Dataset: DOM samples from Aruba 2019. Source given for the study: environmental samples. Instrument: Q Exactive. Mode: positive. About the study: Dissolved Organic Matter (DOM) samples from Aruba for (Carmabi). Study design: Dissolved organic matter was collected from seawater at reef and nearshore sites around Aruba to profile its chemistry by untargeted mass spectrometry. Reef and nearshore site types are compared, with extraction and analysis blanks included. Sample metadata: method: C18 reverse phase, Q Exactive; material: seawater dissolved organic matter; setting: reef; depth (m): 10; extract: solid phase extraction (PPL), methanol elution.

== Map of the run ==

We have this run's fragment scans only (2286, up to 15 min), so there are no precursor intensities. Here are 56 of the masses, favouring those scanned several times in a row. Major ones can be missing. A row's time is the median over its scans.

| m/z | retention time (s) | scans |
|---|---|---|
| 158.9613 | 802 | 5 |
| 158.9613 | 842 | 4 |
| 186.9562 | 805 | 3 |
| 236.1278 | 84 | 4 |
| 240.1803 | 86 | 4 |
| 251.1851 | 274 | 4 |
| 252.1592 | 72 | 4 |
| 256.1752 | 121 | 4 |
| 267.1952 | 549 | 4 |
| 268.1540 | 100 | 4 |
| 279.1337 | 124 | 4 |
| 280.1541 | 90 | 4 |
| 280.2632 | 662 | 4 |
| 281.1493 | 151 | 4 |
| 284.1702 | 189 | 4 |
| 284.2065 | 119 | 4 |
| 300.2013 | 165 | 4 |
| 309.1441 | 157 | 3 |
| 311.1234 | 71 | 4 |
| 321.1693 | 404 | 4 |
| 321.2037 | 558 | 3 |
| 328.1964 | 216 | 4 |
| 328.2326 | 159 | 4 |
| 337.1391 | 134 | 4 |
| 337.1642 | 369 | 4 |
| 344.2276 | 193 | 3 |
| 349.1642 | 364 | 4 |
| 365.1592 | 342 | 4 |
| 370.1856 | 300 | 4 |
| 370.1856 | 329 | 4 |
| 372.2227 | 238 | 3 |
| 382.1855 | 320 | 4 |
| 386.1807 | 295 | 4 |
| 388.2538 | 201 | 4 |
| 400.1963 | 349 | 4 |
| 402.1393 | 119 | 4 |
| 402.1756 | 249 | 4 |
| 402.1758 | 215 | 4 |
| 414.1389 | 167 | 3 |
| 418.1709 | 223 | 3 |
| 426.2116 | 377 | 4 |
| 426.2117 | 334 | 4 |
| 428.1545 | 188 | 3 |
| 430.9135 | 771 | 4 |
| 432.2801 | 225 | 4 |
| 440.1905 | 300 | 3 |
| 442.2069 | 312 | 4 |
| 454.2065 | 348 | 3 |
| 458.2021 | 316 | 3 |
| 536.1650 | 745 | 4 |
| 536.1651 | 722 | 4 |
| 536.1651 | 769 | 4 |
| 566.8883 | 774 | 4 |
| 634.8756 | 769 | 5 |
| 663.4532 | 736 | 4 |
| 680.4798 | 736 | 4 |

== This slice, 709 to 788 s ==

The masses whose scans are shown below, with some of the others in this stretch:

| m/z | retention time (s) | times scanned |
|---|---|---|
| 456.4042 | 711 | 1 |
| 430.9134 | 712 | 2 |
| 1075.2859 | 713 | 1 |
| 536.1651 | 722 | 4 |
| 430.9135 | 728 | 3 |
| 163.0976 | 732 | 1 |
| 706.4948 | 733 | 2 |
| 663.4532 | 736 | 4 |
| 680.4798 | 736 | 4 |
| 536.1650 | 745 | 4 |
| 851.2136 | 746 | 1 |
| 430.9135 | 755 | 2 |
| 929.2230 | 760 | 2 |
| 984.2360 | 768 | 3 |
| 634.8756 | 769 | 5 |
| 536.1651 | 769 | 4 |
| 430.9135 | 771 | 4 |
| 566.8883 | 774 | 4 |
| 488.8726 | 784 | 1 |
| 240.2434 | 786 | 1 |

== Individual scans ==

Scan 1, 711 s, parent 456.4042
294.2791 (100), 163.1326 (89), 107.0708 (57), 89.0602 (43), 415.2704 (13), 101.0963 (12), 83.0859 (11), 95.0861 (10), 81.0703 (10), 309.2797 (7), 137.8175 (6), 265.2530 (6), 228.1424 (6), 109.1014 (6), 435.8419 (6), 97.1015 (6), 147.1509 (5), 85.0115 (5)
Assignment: Tentative composition C27H54NO4+.
Fragment ions:
  309.2797: C20H37O2+
  294.2791: C19H36NO+
  265.2530: C18H33O+
  163.1326: C8H19O3+
  109.1014: C8H13+
  107.0708: C4H11O3+
  101.0963: C6H13O+
  97.1015: C7H13+
  95.0861: C7H11+
  83.0859: C6H11+
  81.0703: C6H9+

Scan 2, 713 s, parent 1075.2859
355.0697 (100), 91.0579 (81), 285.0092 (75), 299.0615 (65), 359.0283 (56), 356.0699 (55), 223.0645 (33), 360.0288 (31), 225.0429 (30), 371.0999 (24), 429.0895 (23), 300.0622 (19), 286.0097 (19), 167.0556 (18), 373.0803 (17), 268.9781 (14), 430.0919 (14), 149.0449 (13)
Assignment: Likely siloxane background ion.

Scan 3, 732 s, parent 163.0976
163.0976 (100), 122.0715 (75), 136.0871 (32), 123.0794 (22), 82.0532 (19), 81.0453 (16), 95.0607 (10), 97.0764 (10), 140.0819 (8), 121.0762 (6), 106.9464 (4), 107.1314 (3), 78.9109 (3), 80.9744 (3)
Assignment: The ion is C8H11N4+.
Fragment ions:
  163.0976: precursor
  136.0871: C7H10N3+
  123.0794: C6H9N3+•
  122.0715: C6H8N3+
  121.0762: C7H9N2+
  97.0764: C5H9N2+
  95.0607: C5H7N2+
  81.0453: C4H5N2+

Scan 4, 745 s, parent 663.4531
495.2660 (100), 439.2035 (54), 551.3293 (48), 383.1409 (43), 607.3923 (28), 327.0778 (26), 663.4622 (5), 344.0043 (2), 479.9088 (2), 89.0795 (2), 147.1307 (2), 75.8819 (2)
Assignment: [M+H]+, C42H63O4P, CC(C)(C)c1ccc(OP(=O)(Oc2ccc(C(C)(C)C)cc2C(C)(C)C)Oc2ccc(C(C)(C)C)cc2C(C)(C)C)c(C(C)(C)C)c1, Tris(2,4-di-tert-butylphenyl)phosphate [level 2]. Compound class: Organic phosphoric acids and derivatives.
Fragment ions:
  663.4622: precursor
  607.3923: C38H56O4P+
  551.3293: C34H48O4P+
  495.2660: C30H40O4P+
  439.2035: C26H32O4P+
  383.1409: C22H24O4P+

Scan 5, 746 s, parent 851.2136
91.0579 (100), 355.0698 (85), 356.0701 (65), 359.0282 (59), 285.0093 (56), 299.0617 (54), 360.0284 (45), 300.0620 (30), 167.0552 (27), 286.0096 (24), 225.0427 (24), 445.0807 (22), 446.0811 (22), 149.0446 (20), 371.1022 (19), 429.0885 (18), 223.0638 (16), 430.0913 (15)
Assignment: Likely siloxane background ion.

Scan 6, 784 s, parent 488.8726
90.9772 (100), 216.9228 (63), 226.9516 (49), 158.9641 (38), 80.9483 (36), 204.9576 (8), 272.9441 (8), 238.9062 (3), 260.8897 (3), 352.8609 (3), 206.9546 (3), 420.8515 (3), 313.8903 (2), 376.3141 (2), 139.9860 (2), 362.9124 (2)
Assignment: Likely inorganic or metal-containing ion.

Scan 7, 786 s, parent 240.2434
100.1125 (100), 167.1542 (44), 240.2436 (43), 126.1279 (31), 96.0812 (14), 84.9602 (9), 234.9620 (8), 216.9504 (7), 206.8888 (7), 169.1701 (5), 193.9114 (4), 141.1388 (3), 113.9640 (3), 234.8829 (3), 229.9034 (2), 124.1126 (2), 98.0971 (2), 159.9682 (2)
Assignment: C14H30N3+; most likely C14H29N3 as [M+H]+. No structure assigned.
Fragment ions:
  240.2436: precursor
  169.1701: C10H21N2+
  167.1542: C10H19N2+
  126.1279: C8H16N+
  100.1125: C6H14N+
  96.0812: C6H10N+

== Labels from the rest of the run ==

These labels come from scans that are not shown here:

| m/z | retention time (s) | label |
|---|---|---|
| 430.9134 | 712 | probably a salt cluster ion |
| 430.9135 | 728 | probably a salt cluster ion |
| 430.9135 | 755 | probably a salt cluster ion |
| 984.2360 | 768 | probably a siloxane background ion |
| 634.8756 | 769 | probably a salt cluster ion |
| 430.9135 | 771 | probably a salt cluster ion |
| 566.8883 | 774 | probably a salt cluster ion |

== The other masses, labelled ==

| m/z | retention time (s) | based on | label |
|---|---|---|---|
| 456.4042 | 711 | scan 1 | tentatively C27H54NO4+ |
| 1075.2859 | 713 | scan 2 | probably a siloxane background ion |
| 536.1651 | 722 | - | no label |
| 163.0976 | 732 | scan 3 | C8H11N4+ |
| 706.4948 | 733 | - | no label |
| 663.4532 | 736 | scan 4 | putatively Tris(2,4-di-tert-butylphenyl)phosphate, C42H63O4P [M+H]+, usually a lab contaminant |
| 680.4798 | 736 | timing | probably [M+NH4]+ of the molecule that gives 663.4532 (putatively Tris(2,4-di-tert-butylphenyl)phosphate), usually a lab contaminant |
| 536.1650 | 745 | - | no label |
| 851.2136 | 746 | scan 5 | probably a siloxane background ion |
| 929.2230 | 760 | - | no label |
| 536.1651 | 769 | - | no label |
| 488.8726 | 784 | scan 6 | probably an inorganic or metal-containing ion |
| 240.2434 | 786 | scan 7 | probably C14H29N3 [M+H]+ |

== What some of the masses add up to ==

- At 736 s, 2 masses probably come from one molecule, putatively Tris(2,4-di-tert-butylphenyl)phosphate (C42H63O4P), usually a lab contaminant: 663.4532 [M+H]+ and 680.4798 [M+NH4]+.